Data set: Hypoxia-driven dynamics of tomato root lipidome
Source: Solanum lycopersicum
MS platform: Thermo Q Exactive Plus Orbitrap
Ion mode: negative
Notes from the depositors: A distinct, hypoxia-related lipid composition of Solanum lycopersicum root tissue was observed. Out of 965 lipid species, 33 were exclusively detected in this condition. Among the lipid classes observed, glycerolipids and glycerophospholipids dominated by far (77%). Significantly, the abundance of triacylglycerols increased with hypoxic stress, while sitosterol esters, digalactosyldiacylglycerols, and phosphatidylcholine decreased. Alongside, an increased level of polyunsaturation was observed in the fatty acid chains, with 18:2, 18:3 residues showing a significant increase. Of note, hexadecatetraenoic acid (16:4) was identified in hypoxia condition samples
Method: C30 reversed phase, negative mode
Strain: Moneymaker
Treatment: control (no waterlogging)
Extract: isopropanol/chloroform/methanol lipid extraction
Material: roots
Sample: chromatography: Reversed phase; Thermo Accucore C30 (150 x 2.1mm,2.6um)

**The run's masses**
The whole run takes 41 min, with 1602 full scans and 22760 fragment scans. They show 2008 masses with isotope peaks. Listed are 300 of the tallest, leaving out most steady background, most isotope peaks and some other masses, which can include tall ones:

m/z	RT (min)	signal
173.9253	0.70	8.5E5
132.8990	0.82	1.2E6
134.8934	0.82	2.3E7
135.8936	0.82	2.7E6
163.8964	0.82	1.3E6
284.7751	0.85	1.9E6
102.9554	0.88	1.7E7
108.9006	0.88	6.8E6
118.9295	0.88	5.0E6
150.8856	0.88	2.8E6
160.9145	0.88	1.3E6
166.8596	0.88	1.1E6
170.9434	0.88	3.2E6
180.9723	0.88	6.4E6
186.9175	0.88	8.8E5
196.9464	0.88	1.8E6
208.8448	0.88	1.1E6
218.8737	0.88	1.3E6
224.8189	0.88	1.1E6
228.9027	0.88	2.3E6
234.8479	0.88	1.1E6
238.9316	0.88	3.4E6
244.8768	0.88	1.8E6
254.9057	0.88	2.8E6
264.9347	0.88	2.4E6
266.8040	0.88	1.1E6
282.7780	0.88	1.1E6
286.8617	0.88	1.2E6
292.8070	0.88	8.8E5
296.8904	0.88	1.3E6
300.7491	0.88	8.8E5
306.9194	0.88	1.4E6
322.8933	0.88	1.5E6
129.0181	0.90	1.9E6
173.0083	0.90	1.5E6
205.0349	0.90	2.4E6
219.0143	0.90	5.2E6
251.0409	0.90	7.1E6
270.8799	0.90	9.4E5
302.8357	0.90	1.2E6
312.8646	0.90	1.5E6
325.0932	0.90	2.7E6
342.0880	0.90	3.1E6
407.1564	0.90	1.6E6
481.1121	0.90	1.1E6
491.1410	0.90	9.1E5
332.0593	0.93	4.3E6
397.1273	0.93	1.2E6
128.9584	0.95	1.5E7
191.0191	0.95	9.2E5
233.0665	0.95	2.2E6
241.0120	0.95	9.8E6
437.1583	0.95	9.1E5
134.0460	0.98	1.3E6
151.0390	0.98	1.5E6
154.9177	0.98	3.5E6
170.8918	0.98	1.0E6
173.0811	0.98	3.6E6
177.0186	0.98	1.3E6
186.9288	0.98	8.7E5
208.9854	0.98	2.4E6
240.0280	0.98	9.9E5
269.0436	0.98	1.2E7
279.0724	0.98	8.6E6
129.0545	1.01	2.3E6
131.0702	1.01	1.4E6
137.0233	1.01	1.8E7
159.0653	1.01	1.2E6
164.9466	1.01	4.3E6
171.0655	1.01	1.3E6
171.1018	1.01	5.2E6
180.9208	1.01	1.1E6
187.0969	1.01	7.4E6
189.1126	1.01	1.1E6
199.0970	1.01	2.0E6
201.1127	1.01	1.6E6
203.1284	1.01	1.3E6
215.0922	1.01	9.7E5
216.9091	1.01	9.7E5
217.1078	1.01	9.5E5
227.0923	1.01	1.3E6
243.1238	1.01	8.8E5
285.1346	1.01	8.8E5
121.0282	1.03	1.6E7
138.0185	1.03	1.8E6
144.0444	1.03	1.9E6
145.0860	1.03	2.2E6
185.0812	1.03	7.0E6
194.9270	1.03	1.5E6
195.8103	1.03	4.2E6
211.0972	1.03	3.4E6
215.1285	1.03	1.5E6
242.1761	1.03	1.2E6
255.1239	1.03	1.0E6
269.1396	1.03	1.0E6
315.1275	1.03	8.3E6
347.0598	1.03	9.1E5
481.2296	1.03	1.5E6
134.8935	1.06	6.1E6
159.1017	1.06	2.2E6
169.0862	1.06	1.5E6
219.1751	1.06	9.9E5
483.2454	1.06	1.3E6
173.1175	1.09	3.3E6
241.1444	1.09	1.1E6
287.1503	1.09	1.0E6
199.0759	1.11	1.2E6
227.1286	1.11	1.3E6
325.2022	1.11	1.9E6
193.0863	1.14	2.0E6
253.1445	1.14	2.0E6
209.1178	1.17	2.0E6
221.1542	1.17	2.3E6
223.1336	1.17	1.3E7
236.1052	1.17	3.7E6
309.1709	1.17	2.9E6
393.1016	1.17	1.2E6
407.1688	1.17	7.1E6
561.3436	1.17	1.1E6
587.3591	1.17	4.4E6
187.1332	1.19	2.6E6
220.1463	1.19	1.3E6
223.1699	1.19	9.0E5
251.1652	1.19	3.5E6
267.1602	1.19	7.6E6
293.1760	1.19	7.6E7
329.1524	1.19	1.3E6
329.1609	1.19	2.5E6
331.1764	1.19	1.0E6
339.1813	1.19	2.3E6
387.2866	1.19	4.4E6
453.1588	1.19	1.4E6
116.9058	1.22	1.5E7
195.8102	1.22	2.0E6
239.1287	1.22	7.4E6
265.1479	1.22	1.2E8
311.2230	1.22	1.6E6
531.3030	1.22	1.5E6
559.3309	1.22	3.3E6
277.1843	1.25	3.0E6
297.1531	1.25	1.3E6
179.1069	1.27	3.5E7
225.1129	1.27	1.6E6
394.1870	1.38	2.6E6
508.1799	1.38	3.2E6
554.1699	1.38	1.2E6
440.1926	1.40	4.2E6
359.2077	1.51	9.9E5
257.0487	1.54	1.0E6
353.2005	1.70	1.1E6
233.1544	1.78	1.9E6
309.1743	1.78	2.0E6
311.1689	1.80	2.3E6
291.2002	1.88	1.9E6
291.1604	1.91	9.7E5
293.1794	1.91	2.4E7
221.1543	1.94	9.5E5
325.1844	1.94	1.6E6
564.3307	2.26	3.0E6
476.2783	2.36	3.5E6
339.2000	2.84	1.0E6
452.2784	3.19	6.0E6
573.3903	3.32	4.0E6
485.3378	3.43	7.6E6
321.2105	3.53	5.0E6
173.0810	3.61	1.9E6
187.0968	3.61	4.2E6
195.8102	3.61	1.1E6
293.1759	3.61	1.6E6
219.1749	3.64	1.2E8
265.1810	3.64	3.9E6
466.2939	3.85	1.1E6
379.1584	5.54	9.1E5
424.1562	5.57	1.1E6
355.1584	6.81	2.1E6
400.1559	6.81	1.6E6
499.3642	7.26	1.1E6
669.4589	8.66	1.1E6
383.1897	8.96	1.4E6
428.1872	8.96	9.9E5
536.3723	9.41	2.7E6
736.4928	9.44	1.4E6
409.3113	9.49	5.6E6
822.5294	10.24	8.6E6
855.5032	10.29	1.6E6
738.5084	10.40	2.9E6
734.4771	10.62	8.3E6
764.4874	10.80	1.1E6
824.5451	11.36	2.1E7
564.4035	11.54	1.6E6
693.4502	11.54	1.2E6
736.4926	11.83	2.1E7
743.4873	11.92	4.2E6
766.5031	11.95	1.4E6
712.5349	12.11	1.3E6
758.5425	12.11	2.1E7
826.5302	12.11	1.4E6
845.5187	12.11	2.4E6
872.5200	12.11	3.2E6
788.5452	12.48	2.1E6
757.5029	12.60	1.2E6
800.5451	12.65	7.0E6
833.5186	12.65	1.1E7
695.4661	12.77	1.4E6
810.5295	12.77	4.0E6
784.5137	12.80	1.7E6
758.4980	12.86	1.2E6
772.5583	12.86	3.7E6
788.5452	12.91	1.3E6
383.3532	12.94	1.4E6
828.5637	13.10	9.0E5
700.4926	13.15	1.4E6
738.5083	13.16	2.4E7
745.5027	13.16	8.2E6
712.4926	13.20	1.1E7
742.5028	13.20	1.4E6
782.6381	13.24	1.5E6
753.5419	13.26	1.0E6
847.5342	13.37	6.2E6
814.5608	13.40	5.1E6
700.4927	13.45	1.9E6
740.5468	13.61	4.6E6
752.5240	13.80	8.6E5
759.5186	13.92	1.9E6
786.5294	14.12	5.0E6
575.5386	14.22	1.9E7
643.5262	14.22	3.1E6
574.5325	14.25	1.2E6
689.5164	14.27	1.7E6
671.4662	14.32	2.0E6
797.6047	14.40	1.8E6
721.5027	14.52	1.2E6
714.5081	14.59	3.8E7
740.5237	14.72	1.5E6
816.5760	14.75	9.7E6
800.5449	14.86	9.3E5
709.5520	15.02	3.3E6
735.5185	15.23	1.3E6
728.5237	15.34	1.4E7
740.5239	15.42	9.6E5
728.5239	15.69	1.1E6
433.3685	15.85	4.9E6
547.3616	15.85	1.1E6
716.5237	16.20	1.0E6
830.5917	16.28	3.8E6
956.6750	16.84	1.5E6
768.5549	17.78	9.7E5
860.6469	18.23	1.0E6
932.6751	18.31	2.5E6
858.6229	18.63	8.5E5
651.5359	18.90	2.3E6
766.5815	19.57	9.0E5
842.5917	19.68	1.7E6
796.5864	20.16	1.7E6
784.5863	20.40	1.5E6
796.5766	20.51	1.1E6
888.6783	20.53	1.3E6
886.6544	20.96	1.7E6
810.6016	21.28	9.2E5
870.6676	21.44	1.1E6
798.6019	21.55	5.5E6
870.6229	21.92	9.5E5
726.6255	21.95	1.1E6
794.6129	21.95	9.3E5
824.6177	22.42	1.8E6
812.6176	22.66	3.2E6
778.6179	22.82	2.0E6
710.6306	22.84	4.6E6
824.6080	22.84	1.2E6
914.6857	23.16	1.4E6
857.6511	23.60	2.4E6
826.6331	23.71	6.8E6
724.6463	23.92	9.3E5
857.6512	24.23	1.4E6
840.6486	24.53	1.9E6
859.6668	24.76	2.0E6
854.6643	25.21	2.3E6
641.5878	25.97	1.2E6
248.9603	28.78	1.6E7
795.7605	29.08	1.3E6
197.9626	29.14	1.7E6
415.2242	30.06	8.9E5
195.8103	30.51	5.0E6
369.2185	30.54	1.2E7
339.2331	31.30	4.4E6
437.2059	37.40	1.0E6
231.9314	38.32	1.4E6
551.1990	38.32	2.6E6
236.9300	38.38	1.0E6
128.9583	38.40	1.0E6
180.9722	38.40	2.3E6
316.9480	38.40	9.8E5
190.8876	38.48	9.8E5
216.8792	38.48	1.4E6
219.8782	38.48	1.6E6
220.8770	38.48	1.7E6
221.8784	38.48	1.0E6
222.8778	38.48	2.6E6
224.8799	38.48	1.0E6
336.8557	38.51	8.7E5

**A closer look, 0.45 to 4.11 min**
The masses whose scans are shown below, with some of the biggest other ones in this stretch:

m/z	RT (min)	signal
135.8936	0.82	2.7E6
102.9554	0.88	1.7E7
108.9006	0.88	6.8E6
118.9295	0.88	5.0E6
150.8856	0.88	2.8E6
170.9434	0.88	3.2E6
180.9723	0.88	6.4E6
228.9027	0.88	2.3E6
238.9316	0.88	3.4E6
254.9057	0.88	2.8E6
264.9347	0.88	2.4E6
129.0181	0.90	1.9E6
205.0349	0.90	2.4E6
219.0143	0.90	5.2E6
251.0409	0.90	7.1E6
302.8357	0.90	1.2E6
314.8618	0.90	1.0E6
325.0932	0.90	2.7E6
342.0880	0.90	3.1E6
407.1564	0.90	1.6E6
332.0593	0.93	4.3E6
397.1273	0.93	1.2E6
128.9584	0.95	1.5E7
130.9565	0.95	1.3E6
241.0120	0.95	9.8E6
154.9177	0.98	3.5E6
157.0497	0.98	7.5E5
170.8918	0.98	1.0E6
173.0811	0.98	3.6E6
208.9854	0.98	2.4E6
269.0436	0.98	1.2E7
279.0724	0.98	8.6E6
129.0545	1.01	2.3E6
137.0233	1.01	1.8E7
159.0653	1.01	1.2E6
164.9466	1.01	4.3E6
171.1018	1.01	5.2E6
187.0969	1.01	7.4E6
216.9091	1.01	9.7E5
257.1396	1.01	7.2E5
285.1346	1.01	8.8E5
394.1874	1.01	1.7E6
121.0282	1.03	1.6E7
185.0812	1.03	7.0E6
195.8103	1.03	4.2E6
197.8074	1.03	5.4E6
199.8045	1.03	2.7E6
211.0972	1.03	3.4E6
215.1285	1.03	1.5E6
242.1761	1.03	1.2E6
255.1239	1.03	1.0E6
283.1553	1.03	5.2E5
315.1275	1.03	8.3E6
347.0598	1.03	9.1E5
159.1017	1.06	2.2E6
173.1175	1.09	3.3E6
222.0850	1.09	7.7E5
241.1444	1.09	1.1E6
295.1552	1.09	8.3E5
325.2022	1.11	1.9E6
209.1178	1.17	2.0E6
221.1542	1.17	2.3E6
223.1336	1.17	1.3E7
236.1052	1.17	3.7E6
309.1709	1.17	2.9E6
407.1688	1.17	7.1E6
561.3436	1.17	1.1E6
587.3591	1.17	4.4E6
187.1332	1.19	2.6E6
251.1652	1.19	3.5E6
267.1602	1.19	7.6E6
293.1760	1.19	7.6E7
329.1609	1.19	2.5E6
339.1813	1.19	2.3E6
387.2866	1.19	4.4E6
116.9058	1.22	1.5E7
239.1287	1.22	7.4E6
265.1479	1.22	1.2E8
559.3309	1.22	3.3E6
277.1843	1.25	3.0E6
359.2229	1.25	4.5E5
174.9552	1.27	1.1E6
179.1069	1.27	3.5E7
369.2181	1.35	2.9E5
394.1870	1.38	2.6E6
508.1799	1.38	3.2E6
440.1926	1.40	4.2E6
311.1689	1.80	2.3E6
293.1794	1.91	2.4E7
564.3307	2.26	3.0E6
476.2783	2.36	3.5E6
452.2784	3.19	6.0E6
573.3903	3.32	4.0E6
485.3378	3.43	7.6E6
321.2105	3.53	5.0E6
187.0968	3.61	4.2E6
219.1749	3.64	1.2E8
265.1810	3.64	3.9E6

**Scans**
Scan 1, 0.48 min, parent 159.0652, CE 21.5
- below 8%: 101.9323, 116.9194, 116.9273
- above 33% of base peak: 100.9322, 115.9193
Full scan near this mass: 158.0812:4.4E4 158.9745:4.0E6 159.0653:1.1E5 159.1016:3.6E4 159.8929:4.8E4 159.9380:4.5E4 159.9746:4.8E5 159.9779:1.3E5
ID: Reads as inorganic or metal-containing ion. The spectrum may be mixed.

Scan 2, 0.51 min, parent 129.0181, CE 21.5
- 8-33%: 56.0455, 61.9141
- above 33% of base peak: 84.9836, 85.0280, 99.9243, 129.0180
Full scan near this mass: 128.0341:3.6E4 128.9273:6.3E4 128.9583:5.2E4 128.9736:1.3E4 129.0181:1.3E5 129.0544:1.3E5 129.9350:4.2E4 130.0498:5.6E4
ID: Reads as inorganic or metal-containing ion. The spectrum may be mixed.

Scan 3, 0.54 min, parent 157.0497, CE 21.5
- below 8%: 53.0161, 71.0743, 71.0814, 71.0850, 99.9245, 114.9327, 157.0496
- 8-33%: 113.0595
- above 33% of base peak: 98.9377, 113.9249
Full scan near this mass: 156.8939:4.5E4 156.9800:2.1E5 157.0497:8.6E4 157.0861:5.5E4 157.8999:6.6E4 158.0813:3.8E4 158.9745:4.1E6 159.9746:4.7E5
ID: Reads as inorganic or metal-containing ion. The spectrum may be mixed.

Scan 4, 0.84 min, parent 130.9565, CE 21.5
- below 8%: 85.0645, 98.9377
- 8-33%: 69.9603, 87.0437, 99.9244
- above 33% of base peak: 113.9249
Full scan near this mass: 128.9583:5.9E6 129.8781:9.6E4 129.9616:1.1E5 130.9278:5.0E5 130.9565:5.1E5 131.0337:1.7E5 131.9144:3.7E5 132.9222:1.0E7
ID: Reads as inorganic or metal-containing ion. The spectrum may be mixed.

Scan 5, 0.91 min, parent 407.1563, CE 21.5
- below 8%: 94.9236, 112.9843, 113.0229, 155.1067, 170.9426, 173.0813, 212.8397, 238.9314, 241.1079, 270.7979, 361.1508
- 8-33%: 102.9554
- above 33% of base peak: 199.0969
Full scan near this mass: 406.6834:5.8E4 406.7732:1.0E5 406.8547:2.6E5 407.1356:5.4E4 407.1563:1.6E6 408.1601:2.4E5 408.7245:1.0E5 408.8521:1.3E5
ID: Likely formula C16H26O9 ([M+HCOO]-, ion C17H27O11-).
Peak assignments:
  199.0969 = C10H15O4-

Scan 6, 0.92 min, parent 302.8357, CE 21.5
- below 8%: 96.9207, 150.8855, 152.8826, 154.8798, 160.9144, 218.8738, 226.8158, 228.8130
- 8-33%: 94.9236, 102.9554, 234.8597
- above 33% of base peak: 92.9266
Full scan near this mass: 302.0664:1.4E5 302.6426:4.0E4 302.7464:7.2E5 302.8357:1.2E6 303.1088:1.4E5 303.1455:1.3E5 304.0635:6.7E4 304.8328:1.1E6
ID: Reads as inorganic or metal-containing ion.

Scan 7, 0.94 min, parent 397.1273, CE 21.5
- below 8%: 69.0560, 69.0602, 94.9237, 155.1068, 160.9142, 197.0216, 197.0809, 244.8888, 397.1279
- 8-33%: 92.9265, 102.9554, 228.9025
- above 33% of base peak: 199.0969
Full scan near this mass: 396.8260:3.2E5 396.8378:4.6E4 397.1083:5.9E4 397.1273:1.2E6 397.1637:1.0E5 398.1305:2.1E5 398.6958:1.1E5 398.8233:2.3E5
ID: Appears at about the same time as scan 5, and the two masses fit one molecule, C16H26O9, as [M+HCOO]- there and [M+Cl]- here. Without that clue: Ranked ion formulas (unconfirmed): C16H26ClO9-, score 0.10.

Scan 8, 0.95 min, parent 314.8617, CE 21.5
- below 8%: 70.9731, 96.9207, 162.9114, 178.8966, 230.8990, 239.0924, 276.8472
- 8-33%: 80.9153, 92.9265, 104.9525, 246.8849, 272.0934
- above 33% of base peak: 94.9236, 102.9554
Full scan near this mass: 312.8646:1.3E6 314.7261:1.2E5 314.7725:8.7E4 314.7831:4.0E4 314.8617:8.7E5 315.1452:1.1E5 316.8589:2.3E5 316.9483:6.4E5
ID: Reads as inorganic or metal-containing ion.

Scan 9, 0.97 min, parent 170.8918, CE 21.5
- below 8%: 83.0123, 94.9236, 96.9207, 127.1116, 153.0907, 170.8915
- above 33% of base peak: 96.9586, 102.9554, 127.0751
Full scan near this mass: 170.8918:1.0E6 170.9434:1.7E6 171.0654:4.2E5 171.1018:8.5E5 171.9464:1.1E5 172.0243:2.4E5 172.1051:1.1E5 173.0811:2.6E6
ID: Reads as inorganic or metal-containing ion. The spectrum may be mixed.

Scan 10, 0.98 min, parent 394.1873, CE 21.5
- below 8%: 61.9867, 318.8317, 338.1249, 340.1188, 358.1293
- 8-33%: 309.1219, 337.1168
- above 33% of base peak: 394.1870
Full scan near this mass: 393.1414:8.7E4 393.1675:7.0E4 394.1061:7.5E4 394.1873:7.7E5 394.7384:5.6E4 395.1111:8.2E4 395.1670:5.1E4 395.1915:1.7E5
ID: Best formula C20H29NO7 as [M-H]-; not identified further.
Peak assignments:
  309.1219 = C15H19NO6-•
  337.1168 = C16H19NO7-•
  338.1249 = C16H20NO7-
  394.1870 = precursor

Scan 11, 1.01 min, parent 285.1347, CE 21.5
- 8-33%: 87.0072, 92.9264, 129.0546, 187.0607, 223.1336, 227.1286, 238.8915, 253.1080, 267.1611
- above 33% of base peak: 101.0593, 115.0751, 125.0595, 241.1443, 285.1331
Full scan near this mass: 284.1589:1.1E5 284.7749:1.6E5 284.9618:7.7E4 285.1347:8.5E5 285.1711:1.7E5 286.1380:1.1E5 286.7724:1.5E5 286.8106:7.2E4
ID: Tentative composition C14H21O6-.

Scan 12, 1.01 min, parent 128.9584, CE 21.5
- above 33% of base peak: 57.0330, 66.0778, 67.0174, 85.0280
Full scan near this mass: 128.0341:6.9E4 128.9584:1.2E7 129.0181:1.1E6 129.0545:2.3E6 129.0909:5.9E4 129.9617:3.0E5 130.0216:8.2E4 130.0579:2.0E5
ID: Reads as inorganic or metal-containing ion. This scan alone may not settle the call.

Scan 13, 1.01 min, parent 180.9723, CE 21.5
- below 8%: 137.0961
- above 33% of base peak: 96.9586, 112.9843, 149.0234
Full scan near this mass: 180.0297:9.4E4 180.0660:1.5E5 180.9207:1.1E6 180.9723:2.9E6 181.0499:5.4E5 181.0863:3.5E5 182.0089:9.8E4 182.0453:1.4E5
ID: Reads as inorganic or metal-containing ion. This scan alone may not settle the call.

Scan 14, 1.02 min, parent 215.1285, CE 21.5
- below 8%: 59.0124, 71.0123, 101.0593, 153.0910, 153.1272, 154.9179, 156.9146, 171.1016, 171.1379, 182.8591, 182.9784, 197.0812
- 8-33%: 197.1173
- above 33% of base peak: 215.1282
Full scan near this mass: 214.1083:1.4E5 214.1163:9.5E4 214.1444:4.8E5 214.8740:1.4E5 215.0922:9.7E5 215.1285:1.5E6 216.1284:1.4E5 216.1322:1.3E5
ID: Tentative composition C11H19O4-.

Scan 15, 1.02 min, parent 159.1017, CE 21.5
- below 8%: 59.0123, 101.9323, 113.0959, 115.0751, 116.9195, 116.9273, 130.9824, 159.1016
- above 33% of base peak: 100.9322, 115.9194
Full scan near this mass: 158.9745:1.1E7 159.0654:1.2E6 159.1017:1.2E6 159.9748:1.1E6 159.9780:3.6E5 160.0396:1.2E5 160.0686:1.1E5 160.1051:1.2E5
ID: Reads as inorganic or metal-containing ion. The spectrum may be mixed.

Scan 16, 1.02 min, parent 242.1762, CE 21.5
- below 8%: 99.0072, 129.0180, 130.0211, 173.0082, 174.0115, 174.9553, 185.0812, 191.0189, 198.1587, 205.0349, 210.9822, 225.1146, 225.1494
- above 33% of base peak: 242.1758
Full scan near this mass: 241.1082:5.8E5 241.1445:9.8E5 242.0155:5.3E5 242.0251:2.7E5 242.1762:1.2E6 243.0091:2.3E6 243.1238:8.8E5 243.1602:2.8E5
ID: Tentative composition C13H24NO3-. This scan alone may not settle the call.

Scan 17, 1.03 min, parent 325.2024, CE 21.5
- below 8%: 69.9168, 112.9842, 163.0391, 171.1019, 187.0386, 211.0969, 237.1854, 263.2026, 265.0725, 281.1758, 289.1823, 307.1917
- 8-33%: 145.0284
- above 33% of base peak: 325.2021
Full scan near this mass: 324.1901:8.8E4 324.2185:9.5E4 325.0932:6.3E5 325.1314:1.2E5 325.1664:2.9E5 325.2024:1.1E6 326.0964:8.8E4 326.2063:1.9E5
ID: Likely formula C18H30O5 ([M-H]-, ion C18H29O5-). The spectrum may be mixed.

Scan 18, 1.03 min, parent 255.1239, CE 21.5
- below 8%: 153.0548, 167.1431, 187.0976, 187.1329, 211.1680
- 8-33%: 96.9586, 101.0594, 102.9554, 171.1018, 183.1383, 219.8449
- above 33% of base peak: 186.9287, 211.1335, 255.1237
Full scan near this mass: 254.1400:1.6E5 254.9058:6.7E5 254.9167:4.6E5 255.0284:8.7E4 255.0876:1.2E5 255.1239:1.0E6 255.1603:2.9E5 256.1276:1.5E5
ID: Composition C13H19O5-; not identified further. This scan alone may not settle the call. The spectrum may be mixed.

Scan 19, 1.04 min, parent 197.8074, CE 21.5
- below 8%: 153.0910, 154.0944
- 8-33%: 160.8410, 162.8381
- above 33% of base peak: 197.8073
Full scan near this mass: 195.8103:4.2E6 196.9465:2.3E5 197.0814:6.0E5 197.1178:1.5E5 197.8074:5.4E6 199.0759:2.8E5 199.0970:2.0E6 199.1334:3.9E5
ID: Reads as inorganic or metal-containing ion. This scan alone may not settle the call.

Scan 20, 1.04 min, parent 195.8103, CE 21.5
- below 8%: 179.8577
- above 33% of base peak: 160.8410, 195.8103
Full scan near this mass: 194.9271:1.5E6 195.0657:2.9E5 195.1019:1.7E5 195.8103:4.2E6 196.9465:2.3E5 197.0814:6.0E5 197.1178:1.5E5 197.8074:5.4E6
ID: Reads as inorganic or metal-containing ion. This scan alone may not settle the call.

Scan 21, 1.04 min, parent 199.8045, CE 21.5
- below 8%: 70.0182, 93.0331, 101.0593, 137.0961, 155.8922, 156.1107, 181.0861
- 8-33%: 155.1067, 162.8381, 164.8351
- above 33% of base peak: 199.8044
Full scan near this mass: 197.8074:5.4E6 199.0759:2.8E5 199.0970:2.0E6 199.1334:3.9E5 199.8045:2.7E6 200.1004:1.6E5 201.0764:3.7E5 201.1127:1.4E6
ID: Reads as inorganic or metal-containing ion. The spectrum may be mixed.

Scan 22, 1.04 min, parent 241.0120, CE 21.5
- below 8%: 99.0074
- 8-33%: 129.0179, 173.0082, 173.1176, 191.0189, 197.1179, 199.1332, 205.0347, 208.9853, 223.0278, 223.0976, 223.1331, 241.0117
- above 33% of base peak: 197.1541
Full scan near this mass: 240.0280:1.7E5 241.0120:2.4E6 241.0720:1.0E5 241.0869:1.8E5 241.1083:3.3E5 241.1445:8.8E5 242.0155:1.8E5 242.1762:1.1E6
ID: Mass differences fit CH4O to 208.9853, HCl to 205.0347.

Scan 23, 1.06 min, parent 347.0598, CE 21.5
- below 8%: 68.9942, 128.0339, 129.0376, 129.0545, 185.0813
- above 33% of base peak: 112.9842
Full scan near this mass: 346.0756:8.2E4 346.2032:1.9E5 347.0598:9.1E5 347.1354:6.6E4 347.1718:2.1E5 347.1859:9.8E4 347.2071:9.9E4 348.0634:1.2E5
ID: Tentative composition C11H14F3O9-. Another ion of the same compound would help confirm this.

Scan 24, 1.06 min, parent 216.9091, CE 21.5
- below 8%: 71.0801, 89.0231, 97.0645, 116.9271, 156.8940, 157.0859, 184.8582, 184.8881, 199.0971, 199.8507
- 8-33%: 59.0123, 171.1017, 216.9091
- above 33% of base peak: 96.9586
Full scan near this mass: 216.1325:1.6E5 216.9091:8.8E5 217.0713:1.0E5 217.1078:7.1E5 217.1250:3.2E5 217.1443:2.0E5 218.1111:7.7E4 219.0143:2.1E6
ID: Reads as inorganic or metal-containing ion. This scan alone may not settle the call. The spectrum may be mixed.

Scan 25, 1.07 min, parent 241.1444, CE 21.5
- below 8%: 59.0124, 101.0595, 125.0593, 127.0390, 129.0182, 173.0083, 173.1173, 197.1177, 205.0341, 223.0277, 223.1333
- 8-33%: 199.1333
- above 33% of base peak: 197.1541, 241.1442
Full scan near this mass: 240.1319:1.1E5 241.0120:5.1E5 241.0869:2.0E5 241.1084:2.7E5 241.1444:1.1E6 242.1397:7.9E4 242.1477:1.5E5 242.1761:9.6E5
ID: Tentative composition C13H21O4-.
Peak assignments:
  173.1173 = C9H17O3-
  197.1177 = C11H17O3-
  197.1541 = C12H21O2-
  199.1333 = C11H19O3-
  223.1333 = C13H19O3-
  241.1442 = precursor

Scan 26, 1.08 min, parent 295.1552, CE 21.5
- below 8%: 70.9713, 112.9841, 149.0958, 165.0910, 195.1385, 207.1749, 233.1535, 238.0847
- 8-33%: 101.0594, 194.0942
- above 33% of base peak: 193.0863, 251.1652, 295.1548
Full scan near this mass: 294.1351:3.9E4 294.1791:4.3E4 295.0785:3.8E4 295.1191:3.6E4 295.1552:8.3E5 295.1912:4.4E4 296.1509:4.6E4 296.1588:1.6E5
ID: Likely formula C16H24O5 ([M-H]-, ion C16H23O5-).
Candidates for C16H24O5 [M-H]-, with the chance of each:
  CC(C)C1OC(=O)C2C1C1CCC2(OC(=O)C(C)(C)C)O1 7%
  CC(C)CCC(=O)C1(O)CC(=O)C(C(=O)CC(C)C)=C1O 5%
  CC1=C(O)C(O)(CC(C)C)C(=O)C(C(=O)CC(C)C)=C1O (in silico) 4%
  CC(C)CCC1=C(O)C(O)C(=O)C(C(=O)CC(C)C)=C1O 3%
  not listed 81%
Peak assignments:
  193.0863 = C11H13O3-
  194.0942 = C11H14O3-•
  251.1652 = C15H23O3-
  295.1548 = precursor

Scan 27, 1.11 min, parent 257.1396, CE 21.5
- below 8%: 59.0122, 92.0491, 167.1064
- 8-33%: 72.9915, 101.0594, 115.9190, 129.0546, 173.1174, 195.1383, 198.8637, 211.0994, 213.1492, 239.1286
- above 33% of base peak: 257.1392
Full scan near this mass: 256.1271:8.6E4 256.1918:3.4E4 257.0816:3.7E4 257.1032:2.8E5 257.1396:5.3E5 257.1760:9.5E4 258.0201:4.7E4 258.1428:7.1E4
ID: Composition C13H21O5-; not identified further.

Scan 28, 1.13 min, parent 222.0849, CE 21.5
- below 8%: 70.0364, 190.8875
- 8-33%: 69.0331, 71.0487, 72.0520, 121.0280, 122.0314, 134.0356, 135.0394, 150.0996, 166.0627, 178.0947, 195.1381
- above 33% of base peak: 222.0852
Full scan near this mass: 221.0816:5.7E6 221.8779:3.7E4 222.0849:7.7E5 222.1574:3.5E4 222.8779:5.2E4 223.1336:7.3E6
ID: Mass differences fit CO2 to 178.0947.

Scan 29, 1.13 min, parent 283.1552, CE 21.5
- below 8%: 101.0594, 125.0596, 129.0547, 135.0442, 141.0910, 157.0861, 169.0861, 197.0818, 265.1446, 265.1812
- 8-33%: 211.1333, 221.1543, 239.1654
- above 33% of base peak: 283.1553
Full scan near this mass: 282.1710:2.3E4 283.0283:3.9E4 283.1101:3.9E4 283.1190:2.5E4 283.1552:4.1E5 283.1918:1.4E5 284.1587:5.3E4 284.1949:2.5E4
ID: Composition C15H23O5-; not identified further.
Peak assignments:
  135.0442 = C8H7O2-
  157.0861 = C8H13O3-
  169.0861 = C9H13O3-
  197.0818 = C10H13O4-
  211.1333 = C12H19O3-
  221.1543 = C14H21O2-
  239.1654 = C14H23O3-
  265.1446 = C15H21O4-
  283.1553 = precursor

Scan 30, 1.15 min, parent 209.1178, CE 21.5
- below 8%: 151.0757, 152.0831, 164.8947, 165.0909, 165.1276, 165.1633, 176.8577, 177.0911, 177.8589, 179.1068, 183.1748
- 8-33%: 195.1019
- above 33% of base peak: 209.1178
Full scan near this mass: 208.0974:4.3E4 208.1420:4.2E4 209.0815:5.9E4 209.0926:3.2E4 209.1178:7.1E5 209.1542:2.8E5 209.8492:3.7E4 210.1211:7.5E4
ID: Composition C12H17O3-; not identified further. Possibly formed in the source.
Peak assignments:
  151.0757 = C9H11O2-
  165.1276 = C11H17O-
  177.0911 = C11H13O2-
  179.1068 = C11H15O2-
  195.1019 = C11H15O3-
  209.1178 = precursor

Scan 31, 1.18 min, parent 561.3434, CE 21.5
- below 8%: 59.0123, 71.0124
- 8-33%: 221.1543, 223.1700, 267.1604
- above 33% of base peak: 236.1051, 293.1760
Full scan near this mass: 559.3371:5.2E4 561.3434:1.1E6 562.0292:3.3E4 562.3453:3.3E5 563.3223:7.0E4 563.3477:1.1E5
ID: Tentative composition C32H49O8-.
Peak assignments:
  221.1543 = C14H21O2-
  223.1700 = C14H23O2-
  236.1051 = C13H16O4-•
  267.1604 = C15H23O4-
  293.1760 = C17H25O4-

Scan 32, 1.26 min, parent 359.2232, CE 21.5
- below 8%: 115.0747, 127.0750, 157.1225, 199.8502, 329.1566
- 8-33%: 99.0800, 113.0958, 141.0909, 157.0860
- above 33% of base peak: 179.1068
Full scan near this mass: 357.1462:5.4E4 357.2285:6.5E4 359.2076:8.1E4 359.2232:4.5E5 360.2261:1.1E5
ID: Composition C22H31O4-; not identified further.
Peak assignments:
  157.0860 = C8H13O3-
  179.1068 = C11H15O2-

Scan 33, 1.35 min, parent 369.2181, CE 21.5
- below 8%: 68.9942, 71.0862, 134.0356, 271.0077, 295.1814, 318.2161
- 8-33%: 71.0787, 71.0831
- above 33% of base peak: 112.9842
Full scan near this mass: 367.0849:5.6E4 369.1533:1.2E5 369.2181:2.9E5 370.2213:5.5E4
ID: Unassigned.

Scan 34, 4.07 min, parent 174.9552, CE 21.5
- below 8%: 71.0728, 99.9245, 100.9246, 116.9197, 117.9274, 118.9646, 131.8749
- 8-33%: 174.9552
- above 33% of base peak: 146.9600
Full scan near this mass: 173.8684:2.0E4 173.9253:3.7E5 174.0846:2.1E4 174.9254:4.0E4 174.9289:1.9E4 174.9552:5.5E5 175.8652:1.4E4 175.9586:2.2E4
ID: Reads as inorganic or metal-containing ion.

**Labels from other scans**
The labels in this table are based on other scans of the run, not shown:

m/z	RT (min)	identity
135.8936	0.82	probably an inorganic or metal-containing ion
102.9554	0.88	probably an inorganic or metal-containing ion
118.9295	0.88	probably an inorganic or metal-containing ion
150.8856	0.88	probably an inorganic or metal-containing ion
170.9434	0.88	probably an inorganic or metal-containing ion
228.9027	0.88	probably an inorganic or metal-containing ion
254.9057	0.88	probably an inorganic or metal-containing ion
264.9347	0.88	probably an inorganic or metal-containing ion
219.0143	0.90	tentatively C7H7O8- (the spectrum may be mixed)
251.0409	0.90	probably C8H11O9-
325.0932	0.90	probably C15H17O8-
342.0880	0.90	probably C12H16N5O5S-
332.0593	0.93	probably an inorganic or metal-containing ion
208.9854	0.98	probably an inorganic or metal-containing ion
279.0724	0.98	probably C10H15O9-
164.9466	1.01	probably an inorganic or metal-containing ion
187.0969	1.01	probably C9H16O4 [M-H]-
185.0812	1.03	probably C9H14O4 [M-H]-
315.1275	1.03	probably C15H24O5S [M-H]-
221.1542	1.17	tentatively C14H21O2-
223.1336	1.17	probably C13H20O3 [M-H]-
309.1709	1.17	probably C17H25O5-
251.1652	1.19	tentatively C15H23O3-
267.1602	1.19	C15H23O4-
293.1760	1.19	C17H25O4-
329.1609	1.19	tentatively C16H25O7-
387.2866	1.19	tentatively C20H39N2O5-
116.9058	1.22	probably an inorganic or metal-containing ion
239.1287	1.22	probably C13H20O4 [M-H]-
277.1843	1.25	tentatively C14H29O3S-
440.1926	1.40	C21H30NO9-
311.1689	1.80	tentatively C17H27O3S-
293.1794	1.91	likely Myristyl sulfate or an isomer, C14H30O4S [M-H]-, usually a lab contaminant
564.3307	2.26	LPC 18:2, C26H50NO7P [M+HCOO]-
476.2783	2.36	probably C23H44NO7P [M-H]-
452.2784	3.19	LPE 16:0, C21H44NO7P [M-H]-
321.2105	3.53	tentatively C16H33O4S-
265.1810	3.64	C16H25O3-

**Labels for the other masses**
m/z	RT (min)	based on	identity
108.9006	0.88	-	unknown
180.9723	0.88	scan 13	probably an inorganic or metal-containing ion
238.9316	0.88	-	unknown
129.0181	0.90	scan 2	probably an inorganic or metal-containing ion
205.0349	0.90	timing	probably [M-H]- of the molecule that gives 251.0409 (C7H10O7)
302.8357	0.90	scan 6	probably an inorganic or metal-containing ion
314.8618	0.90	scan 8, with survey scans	probably an isotope peak of 312.8646
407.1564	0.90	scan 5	probably C16H26O9 [M+HCOO]-
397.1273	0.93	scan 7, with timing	probably [M+Cl]- of the molecule that gives 407.1564 (C16H26O9)
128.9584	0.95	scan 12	probably an inorganic or metal-containing ion
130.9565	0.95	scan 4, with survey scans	probably an isotope peak of 128.9584
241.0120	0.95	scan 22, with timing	probably [M+Cl]- of the molecule that gives 251.0409 (C7H10O7)
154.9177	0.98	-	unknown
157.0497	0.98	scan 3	probably an inorganic or metal-containing ion
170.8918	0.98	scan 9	probably an inorganic or metal-containing ion
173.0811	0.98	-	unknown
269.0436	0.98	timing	probably [M+Cl]- of the molecule that gives 279.0724 (C9H14O7)
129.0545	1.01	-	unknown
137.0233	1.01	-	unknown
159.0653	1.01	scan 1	probably an inorganic or metal-containing ion
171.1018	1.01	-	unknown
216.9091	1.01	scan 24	probably an inorganic or metal-containing ion
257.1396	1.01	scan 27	probably C13H21O5-
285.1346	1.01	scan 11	tentatively C14H21O6-
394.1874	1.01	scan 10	probably C20H29NO7 [M-H]-
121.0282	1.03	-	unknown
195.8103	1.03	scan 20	probably an inorganic or metal-containing ion
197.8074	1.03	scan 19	probably an inorganic or metal-containing ion
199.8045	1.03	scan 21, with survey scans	probably an isotope peak of 197.8074
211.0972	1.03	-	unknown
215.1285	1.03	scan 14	tentatively C11H19O4-
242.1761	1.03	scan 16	tentatively C13H24NO3-
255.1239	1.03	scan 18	probably C13H19O5- (the spectrum may be mixed)
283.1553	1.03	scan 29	C15H23O5-
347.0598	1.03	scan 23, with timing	tentatively C11H14F3O9-, though it may just be [M+HCOO+HCOONa]- of the molecule that gives 279.0724 (C9H14O7)
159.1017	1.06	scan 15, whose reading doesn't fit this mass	unknown
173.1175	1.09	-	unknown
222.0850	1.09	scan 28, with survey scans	probably an isotope peak of 221.0816
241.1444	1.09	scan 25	tentatively C13H21O4-
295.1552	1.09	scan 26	probably C16H24O5 [M-H]-
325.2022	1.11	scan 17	probably C18H30O5 [M-H]- (the spectrum may be mixed)
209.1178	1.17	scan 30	probably C12H17O3-
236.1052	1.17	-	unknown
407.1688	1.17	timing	probably [M+CF3COO]- of the molecule that gives 293.1760 (C17H26O4)
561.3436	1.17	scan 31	tentatively C32H49O8-
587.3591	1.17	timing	probably [2M-H]- of the molecule that gives 293.1760 (C17H26O4)
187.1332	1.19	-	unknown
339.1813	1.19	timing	probably [M+HCOO]- of the molecule that gives 293.1760 (C17H26O4)
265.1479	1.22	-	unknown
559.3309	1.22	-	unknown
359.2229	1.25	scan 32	C22H31O4-
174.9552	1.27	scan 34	probably an inorganic or metal-containing ion
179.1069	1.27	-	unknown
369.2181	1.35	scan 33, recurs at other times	unknown (perhaps background, or a peak's tail)
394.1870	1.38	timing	probably [M-H]- of the molecule that gives 440.1926 (C20H29NO7)
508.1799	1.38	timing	probably [M+HCOO+HCOONa]- of the molecule that gives 440.1926 (C20H29NO7)
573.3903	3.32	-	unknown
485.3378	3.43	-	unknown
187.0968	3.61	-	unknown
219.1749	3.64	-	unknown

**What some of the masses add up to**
- At 0.90 min, 2 masses probably come from one molecule, C16H26O9: 407.1564 [M+HCOO]- and 397.1273 [M+Cl]-.
- At 0.90 min, 3 masses probably come from one molecule, C7H10O7: 251.0409 [M+HCOO]-, 205.0349 [M-H]- and 241.0120 [M+Cl]-.
- At 0.98 min, 2 masses probably come from one molecule, C9H14O7: 279.0724 [M+HCOO]- and 269.0436 [M+Cl]-.
- At 1.19 min, 4 masses probably come from one molecule, C17H26O4: 293.1760 [M-H]-, 339.1813 [M+HCOO]-, 407.1688 [M+CF3COO]- and 587.3591 [2M-H]-.
- At 1.40 min, 3 masses probably come from one molecule, C20H29NO7: 440.1926 [M+HCOO]-, 394.1870 [M-H]- and 508.1799 [M+HCOO+HCOONa]-.